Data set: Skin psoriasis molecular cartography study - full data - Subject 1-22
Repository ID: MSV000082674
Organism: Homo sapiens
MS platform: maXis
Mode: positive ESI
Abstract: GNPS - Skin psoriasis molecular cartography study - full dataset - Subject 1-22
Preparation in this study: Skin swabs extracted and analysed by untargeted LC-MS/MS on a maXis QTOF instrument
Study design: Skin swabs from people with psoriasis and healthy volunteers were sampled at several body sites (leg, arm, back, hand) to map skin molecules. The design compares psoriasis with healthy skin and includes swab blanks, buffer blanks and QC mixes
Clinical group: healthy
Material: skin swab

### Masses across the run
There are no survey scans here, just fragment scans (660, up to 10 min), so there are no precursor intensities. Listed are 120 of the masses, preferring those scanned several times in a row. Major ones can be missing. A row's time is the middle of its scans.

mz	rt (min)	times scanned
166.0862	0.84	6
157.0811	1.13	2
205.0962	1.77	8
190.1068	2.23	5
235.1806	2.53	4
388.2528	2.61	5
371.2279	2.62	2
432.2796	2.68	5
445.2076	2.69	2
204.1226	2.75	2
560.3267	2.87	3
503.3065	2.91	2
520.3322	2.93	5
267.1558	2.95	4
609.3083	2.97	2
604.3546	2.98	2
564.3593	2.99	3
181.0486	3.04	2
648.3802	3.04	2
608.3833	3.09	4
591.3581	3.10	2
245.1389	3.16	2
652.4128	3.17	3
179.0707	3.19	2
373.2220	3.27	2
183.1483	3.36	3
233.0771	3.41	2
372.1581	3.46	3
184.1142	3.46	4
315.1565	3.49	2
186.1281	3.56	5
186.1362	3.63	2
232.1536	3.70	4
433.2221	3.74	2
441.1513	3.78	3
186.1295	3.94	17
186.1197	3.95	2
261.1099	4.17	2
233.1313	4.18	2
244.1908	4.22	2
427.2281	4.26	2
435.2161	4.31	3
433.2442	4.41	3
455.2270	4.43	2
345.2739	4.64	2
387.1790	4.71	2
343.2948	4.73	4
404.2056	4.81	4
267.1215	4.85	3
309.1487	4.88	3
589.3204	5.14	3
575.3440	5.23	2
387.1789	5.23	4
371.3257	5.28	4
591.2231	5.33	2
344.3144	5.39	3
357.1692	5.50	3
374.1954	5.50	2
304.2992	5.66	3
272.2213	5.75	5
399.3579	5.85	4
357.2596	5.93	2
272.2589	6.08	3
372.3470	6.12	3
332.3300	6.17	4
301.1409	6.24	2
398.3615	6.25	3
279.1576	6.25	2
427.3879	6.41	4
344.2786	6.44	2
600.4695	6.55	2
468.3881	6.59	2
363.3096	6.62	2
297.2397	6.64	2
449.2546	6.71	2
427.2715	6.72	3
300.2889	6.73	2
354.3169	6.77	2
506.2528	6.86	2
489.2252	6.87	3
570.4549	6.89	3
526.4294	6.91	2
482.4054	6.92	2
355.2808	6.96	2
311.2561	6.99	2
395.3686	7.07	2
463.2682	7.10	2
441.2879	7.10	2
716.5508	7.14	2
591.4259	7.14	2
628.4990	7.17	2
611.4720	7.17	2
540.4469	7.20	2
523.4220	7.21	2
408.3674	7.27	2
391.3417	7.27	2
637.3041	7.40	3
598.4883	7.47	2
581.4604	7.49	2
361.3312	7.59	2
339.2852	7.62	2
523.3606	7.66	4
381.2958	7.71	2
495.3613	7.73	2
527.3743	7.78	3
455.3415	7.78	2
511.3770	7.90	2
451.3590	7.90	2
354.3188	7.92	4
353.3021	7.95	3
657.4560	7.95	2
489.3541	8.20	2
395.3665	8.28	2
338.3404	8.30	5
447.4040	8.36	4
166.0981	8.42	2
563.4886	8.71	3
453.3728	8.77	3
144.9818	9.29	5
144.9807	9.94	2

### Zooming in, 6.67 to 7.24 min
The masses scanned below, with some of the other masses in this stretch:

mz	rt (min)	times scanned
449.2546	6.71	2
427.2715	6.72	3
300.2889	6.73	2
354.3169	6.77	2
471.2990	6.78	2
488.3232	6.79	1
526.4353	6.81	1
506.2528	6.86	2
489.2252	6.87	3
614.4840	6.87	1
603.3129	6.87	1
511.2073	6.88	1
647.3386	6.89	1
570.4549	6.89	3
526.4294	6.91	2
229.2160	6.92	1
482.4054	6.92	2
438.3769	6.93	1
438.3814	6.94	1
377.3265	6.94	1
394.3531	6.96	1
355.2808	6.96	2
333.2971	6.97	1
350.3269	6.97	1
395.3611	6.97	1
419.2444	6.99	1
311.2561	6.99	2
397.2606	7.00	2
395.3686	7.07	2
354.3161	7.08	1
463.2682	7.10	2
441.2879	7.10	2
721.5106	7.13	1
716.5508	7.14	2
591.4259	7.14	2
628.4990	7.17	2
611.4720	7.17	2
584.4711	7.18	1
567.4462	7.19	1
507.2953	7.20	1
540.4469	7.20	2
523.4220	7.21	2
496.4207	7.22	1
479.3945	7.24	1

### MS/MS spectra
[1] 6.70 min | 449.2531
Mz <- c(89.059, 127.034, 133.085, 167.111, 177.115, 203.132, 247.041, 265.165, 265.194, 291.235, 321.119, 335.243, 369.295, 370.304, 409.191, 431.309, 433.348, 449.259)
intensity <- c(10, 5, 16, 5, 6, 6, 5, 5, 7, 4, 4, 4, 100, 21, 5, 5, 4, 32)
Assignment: Likely formula C20H42O7S ([M+Na]+, ion C20H42NaO7S+).
Peaks:
m/z 89.059 C4H9O2+
m/z 133.085 C6H13O3+
m/z 265.165 C12H25O6+
m/z 291.235 C16H35O2S+
m/z 369.295 C20H42NaO4+
m/z 449.259 C20H42NaO7S+ precursor
Structure candidates for C20H42O7S [M+Na]+, most likely first:
2-[2-(2-tetradecoxyethoxy)ethoxy]ethyl hydrogen sulfate, CCCCCCCCCCCCCCOCCOCCOCCOS(=O)(=O)O, p=0.50
something else, p=0.50

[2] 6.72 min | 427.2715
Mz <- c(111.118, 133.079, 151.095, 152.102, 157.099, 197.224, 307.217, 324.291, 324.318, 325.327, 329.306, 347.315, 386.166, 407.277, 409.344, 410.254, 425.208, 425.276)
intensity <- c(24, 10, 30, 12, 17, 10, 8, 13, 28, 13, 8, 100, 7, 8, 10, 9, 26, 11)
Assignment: Elutes with scan 1, and together they fit one molecule, C20H42O7S, as [M+Na]+ there and [M+H]+ here. So this ion is probably C20H43O7S+.

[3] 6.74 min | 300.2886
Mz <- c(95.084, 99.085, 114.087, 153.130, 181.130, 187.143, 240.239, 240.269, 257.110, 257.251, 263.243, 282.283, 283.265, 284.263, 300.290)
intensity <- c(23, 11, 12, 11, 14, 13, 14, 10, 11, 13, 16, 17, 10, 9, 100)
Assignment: Likely formula C18H37NO2 ([M+H]+, ion C18H38NO2+). Much of the strong signal is not assigned to this ion.

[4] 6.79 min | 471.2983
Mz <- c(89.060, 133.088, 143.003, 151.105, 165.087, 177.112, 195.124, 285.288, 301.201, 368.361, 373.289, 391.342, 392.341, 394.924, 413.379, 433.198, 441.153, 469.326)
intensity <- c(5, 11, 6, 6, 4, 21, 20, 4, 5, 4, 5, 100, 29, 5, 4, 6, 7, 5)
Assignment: Best ion formula, uncertain: C22H47O8S+. A better scan would help confirm this.
Peaks:
m/z 89.060 C4H9O2+
m/z 177.112 C8H17O4+
m/z 195.124 C8H19O5+
m/z 391.342 C22H47O5+
Structure candidates for C22H46O8S [M+H]+, most likely first:
CCCCCCCCCCCCCCOCCOCCOCCOCCOS(=O)(=O)O, p=0.27
CCCCCCCCCCCCOCCOCCOCCOCC(CC)OS(=O)(=O)O, p=0.09
CCCCCCCCCCOCCCOCCCOCCCOCCCOS(=O)(=O)O, p=0.04
something else, p=0.60

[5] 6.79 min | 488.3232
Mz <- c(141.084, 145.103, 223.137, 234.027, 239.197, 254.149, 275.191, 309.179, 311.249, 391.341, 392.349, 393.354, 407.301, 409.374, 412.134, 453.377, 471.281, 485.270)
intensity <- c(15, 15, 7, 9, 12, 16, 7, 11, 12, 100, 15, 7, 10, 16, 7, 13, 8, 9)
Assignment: Best ion formula, uncertain: C22H50NO8S+. A better scan would help confirm this.

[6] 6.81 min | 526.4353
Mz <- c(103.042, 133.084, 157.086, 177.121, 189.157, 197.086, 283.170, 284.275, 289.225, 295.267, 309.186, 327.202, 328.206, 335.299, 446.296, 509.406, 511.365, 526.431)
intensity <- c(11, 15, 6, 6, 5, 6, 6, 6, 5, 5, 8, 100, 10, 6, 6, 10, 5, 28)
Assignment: Best ion formula, uncertain: C27H60NO8+. A better scan would help confirm this.
Peaks:
m/z 157.086 C8H13O3+
m/z 327.202 C14H31O8+
m/z 509.406 C27H57O8+
m/z 526.431 C27H60NO8+ precursor
Structure candidates for C27H56O8 [M+NH4]+, most likely first:
CCCCCCCCCCCCCOCCOCCOCCOCCOCCOCCOCCO, p=0.14
CC(C)CCCCCCCCCCOCCOCCOCCOCCOCCOCCOCCO, p=0.10
something else, p=0.76

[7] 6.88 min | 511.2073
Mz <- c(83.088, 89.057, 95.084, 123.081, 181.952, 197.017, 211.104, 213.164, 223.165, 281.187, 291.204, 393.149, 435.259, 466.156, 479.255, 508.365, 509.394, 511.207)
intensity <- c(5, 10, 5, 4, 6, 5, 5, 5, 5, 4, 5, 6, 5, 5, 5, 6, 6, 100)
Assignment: The ion is C30H32NaO6+. This ion alone may not settle the call.

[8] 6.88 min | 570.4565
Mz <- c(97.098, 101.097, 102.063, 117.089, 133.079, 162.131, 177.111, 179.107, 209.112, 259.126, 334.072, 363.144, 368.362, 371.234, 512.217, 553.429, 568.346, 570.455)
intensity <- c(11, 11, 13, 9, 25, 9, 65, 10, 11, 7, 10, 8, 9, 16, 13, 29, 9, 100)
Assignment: The ion is C29H64NO9+. A better scan would help confirm this.

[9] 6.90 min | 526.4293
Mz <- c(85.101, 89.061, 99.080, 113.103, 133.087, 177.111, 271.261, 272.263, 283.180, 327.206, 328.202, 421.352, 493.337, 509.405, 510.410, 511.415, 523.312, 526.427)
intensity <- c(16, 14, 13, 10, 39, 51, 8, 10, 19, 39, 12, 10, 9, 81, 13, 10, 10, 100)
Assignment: Likely formula C27H56O8 ([M+NH4]+, ion C27H60NO8+). Likely class: Organooxygen compounds. A better scan would help confirm this.
Peaks:
m/z 85.101 C6H13+
m/z 99.080 C6H11O+
m/z 271.261 C17H35O2+
m/z 421.352 C23H49O6+
m/z 509.405 C27H57O8+
m/z 526.427 C27H60NO8+ precursor
Structure candidates for C27H56O8 [M+NH4]+, most likely first:
CCCCCCCCCCCCCOCCOCCOCCOCCOCCOCCOCCO, p=0.18
CC(C)CCCCCCCCCCOCCOCCOCCOCCOCCOCCOCCO, p=0.13
something else, p=0.69

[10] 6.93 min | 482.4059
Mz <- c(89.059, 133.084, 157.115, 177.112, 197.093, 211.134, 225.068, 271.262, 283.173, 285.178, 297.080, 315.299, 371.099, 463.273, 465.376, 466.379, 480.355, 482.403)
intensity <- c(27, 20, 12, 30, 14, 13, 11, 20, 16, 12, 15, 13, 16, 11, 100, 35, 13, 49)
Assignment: Best ion formula, uncertain: C25H56NO7+. A better scan would help confirm this.

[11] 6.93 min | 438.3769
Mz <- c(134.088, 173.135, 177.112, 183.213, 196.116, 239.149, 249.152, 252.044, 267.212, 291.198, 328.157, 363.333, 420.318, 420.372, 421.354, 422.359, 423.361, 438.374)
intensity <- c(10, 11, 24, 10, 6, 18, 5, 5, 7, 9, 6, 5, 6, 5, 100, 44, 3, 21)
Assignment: Likely formula C23H48O6 ([M+NH4]+, ion C23H52NO6+). A better scan would help confirm this.
Peaks:
m/z 239.149 C10H23O6+
m/z 421.354 C23H49O6+
m/z 438.374 C23H52NO6+ precursor
Structure candidates for C23H48O6 [M+NH4]+, most likely first:
2-[2-[2-[2-(2-tridecoxyethoxy)ethoxy]ethoxy]ethoxy]ethanol, CCCCCCCCCCCCCOCCOCCOCCOCCOCCO, p=0.10
CC(C)CCCCCCCCCCOCCOCCOCCOCCOCCO, p=0.03
something else, p=0.87

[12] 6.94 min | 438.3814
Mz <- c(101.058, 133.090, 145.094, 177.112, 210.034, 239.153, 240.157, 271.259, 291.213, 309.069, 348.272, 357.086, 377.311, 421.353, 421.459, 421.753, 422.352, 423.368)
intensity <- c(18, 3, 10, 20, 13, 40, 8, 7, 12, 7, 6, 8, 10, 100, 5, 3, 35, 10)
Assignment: Likely formula C23H48O6 ([M+NH4]+, ion C23H52NO6+).
Peaks:
m/z 101.058 C5H9O2+
m/z 421.353 C23H49O6+
Structure candidates for C23H48O6 [M+NH4]+, most likely first:
2-[2-[2-[2-(2-tridecoxyethoxy)ethoxy]ethoxy]ethoxy]ethanol, CCCCCCCCCCCCCOCCOCCOCCOCCOCCO, p=0.14
CC(C)CCCCCCCCCCOCCOCCOCCOCCOCCO, p=0.04
something else, p=0.82

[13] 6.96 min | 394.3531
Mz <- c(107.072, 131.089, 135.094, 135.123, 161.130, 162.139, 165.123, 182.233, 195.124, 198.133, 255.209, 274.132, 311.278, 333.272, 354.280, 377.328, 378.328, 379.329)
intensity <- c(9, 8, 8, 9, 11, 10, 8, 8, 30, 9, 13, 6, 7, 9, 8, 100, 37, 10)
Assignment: Best ion formula, uncertain: C21H48NO5+. Likely class: Organooxygen compounds. A better scan would help confirm this.
Peaks:
m/z 195.124 C8H19O5+
m/z 377.328 C21H45O5+

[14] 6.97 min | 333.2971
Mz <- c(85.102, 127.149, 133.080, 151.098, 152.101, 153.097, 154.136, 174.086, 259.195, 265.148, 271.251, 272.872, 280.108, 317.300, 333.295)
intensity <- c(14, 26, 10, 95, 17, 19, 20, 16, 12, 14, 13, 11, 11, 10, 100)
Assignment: Fragments with one fitting formula: 127.149 C9H19+, 85.102 C6H13+.

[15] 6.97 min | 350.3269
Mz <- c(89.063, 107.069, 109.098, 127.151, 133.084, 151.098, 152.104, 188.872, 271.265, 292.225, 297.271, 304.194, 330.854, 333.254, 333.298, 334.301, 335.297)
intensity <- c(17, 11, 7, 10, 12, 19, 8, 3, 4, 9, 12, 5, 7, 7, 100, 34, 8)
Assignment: [M+NH4]+ of C19H40O4; a weak lead is 2-[2-(2-tridecoxyethoxy)ethoxy]ethanol, CCCCCCCCCCCCCOCCOCCOCCO or something close to it. A better scan would help confirm this.
Peaks:
m/z 107.069 C4H11O3+
m/z 271.265 C17H35O2+
m/z 333.298 C19H41O4+

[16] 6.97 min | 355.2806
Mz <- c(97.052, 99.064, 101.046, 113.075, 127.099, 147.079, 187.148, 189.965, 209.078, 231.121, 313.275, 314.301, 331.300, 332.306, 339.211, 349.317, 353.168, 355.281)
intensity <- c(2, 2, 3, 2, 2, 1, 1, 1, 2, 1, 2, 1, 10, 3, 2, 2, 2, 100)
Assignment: Elutes with scan 15, and the two masses fit one molecule, C19H40O4, as [M+NH4]+ there and [M+Na]+ here. The ion is then C19H40NaO4+.

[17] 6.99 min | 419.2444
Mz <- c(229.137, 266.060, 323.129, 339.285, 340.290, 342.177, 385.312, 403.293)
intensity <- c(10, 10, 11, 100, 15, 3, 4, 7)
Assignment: Likely formula C19H40O6S ([M+Na]+, ion C19H40NaO6S+).
Peaks:
m/z 339.285 C19H40NaO3+
Structure candidates for C19H40O6S [M+Na]+, most likely first:
[(2R)-3-hexadecoxy-2-hydroxypropyl] hydrogen sulfate, CCCCCCCCCCCCCCCCOCC(O)COS(=O)(=O)O, p=0.12
2-(2-pentadecoxyethoxy)ethyl hydrogen sulfate, CCCCCCCCCCCCCCCOCCOCCOS(=O)(=O)O, p=0.11
1,3-bis(2-ethylhexoxy)propan-2-yl hydrogen sulfate, CCCCC(CC)COCC(COCC(CC)CCCC)OS(=O)(=O)O, p=0.09
1,3-bis(6-methylheptoxy)propan-2-yl hydrogen sulfate, CC(C)CCCCCOCC(COCCCCCC(C)C)OS(=O)(=O)O, p=0.05
something else, p=0.63

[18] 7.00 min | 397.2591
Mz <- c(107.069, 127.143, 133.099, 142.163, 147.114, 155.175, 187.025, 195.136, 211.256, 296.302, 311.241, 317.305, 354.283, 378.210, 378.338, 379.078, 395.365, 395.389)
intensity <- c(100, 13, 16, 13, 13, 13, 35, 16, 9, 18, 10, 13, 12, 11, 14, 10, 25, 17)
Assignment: Elutes with scan 17, and the two masses fit one molecule, C19H40O6S, as [M+Na]+ there and [M+H]+ here. The ion is then C19H41O6S+.

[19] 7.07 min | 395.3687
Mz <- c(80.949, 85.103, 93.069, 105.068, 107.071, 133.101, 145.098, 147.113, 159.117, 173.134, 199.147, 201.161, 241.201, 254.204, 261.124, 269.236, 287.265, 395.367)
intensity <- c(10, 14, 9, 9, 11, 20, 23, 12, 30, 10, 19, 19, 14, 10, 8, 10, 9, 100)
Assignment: The ion is C29H47+. A better scan would help confirm this.

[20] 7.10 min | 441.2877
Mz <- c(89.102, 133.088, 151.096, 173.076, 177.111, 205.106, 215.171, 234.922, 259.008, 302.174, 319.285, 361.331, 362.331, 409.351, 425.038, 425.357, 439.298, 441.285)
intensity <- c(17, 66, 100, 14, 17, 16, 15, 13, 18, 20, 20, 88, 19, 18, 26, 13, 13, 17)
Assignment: Best ion formula, uncertain: C21H45O7S+. A better scan would help confirm this.

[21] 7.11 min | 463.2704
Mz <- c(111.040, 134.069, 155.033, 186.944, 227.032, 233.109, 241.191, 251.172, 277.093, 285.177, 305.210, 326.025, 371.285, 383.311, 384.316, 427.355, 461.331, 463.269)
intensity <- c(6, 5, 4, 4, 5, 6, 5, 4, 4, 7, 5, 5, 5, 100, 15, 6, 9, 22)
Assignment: Likely formula C21H44O7S ([M+Na]+, ion C21H44NaO7S+). A better scan would help confirm this.
Peaks:
m/z 111.040 C4H8NaO2+
m/z 155.033 C7H7O4+
m/z 305.210 C19H29O3+
m/z 383.311 C21H44NaO4+
m/z 463.269 C21H44NaO7S+ precursor
Structure candidates for C21H44O7S [M+Na]+, most likely first:
2-[2-(2-pentadecoxyethoxy)ethoxy]ethyl hydrogen sulfate, CCCCCCCCCCCCCCCOCCOCCOCCOS(=O)(=O)O, p=0.33
something else, p=0.67

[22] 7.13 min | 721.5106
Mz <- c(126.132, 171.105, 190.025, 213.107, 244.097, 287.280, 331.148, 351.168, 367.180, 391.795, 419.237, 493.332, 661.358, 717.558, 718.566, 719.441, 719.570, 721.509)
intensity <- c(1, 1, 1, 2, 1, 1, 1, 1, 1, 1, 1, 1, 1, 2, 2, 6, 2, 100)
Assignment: Best ion formula, uncertain: C36H74NaO12+. This ion alone may not settle the call.

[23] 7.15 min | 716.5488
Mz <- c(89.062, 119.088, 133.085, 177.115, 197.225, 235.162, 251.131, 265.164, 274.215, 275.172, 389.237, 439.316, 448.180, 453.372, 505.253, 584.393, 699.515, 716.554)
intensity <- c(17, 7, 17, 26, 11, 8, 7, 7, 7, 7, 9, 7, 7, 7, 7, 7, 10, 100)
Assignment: Best ion formula, uncertain: C36H78NO12+.

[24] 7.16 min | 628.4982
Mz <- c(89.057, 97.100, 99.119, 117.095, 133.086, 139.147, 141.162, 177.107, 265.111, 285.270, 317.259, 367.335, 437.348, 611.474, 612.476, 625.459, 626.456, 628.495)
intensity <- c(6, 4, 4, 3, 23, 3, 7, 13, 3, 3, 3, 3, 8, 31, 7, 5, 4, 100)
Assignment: Likely formula C32H66O10 ([M+NH4]+, ion C32H70NO10+).
Peaks:
m/z 133.086 C6H13O3+
m/z 139.147 C10H19+
m/z 437.348 C23H49O7+
m/z 611.474 C32H67O10+
m/z 628.495 C32H70NO10+ precursor
Structure candidates for C32H66O10 [M+NH4]+, most likely first:
CCCCCCCCCCCCCCOCCOCCOCCOCCOCCOCCOCCOCCOCCO, p=0.44
something else, p=0.56

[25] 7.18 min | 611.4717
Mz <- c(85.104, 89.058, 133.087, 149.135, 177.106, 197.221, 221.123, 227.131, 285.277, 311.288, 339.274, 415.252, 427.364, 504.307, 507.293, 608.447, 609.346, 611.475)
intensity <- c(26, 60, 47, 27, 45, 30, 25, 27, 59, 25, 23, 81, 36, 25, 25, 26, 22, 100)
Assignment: Elutes with scan 24, and together they fit one molecule, C32H66O10, as [M+NH4]+ there and [M+H]+ here. That would make the ion C32H67O10+.

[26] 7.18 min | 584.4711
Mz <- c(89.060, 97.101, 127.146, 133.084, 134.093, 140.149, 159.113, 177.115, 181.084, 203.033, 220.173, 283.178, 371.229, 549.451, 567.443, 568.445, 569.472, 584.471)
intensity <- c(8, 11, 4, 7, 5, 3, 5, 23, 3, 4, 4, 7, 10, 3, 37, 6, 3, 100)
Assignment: Best ion formula, uncertain: C30H66NO9+.
Peaks:
m/z 89.060 C4H9O2+
m/z 97.101 C7H13+
m/z 177.115 C11H15NO+•
m/z 283.178 C15H25NO4+•
m/z 371.229 C16H35O9+
m/z 567.443 C30H63O9+
m/z 584.471 C30H66NO9+ precursor

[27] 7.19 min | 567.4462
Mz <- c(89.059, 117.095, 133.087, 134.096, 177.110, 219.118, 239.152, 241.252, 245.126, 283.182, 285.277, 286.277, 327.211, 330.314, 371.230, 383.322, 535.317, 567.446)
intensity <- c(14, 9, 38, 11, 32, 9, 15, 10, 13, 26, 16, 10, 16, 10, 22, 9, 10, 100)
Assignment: Best ion formula, uncertain: C30H63O9+. A better scan would help confirm this.

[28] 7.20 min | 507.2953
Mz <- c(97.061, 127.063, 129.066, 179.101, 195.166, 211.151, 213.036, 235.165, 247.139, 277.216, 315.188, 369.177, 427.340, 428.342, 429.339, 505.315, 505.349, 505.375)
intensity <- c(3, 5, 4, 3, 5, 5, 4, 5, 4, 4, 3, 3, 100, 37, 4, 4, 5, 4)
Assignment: Likely formula C23H48O8S ([M+Na]+, ion C23H48NaO8S+). Likely class: Organic sulfuric acids and derivatives. This ion alone may not settle the call.
Peaks:
m/z 211.151 C13H23S+
m/z 427.340 C23H48NaO5+

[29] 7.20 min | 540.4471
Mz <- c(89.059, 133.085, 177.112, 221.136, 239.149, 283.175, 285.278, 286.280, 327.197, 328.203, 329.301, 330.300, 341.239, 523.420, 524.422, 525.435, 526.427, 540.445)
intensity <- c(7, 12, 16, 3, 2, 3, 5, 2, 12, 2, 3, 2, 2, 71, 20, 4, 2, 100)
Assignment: [M+NH4]+ of C28H58O8; a weak lead is CCCCCCCCCCCCCCOCCOCCOCCOCCOCCOCCOCCO or something close to it.
Peaks:
m/z 285.278 C18H37O2+
m/z 523.420 C28H59O8+
m/z 540.445 C28H62NO8+ precursor

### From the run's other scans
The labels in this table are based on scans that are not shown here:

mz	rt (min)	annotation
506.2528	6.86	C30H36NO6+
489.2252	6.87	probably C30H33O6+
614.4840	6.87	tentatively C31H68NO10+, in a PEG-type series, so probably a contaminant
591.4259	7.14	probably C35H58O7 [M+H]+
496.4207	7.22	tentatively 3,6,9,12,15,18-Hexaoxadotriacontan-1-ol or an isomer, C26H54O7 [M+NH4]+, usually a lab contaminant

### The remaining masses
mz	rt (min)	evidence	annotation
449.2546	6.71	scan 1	probably C20H42O7S [M+Na]+
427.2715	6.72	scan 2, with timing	probably [M+H]+ of the molecule that gives 449.2546 (C20H42O7S)
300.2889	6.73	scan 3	probably C18H37NO2 [M+H]+ (the spectrum may be mixed)
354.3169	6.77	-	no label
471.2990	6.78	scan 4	tentatively C22H47O8S+
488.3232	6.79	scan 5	tentatively C22H50NO8S+
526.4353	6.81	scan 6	tentatively C27H60NO8+, in a PEG-type series, so probably a contaminant
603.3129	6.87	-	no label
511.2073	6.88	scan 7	probably C30H32NaO6+
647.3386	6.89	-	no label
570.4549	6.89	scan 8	probably C29H64NO9+, in a PEG-type series, so probably a contaminant
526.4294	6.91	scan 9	probably C27H56O8 [M+NH4]+, in a PEG-type series, so probably a contaminant
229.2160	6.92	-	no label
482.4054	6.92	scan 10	tentatively C25H56NO7+, in a PEG-type series, so probably a contaminant
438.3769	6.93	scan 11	probably C23H48O6 [M+NH4]+, in a PEG-type series, so probably a contaminant
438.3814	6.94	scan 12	probably C23H48O6 [M+NH4]+, in a PEG-type series, so probably a contaminant
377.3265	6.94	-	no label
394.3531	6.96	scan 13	tentatively C21H48NO5+, in a PEG-type series, so probably a contaminant
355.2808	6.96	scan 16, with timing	probably [M+Na]+ of the molecule that gives 350.3269 (tentatively 2-[2-(2-tridecoxyethoxy)ethoxy]ethanol or an isomer), usually a lab contaminant
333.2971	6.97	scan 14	no label
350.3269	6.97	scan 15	tentatively 2-[2-(2-tridecoxyethoxy)ethoxy]ethanol or an isomer, C19H40O4 [M+NH4]+, usually a lab contaminant
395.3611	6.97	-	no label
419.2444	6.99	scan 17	probably C19H40O6S [M+Na]+
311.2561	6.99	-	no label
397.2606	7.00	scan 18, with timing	probably [M+H]+ of the molecule that gives 419.2444 (C19H40O6S)
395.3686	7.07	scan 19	probably C29H47+
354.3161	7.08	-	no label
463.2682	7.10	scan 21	probably C21H44O7S [M+Na]+
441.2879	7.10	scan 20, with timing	probably [M+H]+ of the molecule that gives 463.2682 (C21H44O7S)
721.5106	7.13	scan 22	tentatively C36H74NaO12+
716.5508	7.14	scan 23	tentatively C36H78NO12+
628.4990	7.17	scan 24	probably C32H66O10 [M+NH4]+, in a PEG-type series, so probably a contaminant
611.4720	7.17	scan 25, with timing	probably [M+H]+ of the molecule that gives 628.4990 (C32H66O10), in a PEG-type series, so probably a contaminant
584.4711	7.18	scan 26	tentatively C30H66NO9+, in a PEG-type series, so probably a contaminant
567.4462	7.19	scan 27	tentatively C30H63O9+, in a PEG-type series, so probably a contaminant
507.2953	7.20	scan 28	probably C23H48O8S [M+Na]+
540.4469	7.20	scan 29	tentatively CCCCCCCCCCCCCCOCCOCCOCCOCCOCCOCCOCCO or an isomer, C28H58O8 [M+NH4]+, usually a lab contaminant
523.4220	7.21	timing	probably [M+H]+ of the molecule that gives 540.4469 (tentatively CCCCCCCCCCCCCCOCCOCCOCCOCCOCCOCCOCCO or an isomer), usually a lab contaminant
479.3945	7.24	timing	probably [M+H]+ of the molecule that gives 496.4207 (tentatively 3,6,9,12,15,18-Hexaoxadotriacontan-1-ol or an isomer), usually a lab contaminant

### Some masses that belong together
- At 6.71 min, 2 masses probably come from one molecule, C20H42O7S: 449.2546 [M+Na]+ and 427.2715 [M+H]+.
- At 6.97 min, 2 masses probably come from one molecule, tentatively 2-[2-(2-tridecoxyethoxy)ethoxy]ethanol or an isomer (C19H40O4), usually a lab contaminant: 350.3269 [M+NH4]+ and 355.2808 [M+Na]+.
- At 6.99 min, 2 masses probably come from one molecule, C19H40O6S: 419.2444 [M+Na]+ and 397.2606 [M+H]+.
- At 7.10 min, 2 masses probably come from one molecule, C21H44O7S: 463.2682 [M+Na]+ and 441.2879 [M+H]+.
- At 7.17 min, 2 masses probably come from one molecule, C32H66O10, in a PEG-type series, so probably a contaminant: 628.4990 [M+NH4]+ and 611.4720 [M+H]+.
- At 7.20 min, 2 masses probably come from one molecule, tentatively CCCCCCCCCCCCCCOCCOCCOCCOCCOCCOCCOCCO or an isomer (C28H58O8), usually a lab contaminant: 540.4469 [M+NH4]+ and 523.4220 [M+H]+.
- At 7.22 min, 2 masses probably come from one molecule, tentatively 3,6,9,12,15,18-Hexaoxadotriacontan-1-ol or an isomer (C26H54O7), usually a lab contaminant: 496.4207 [M+NH4]+ and 479.3945 [M+H]+.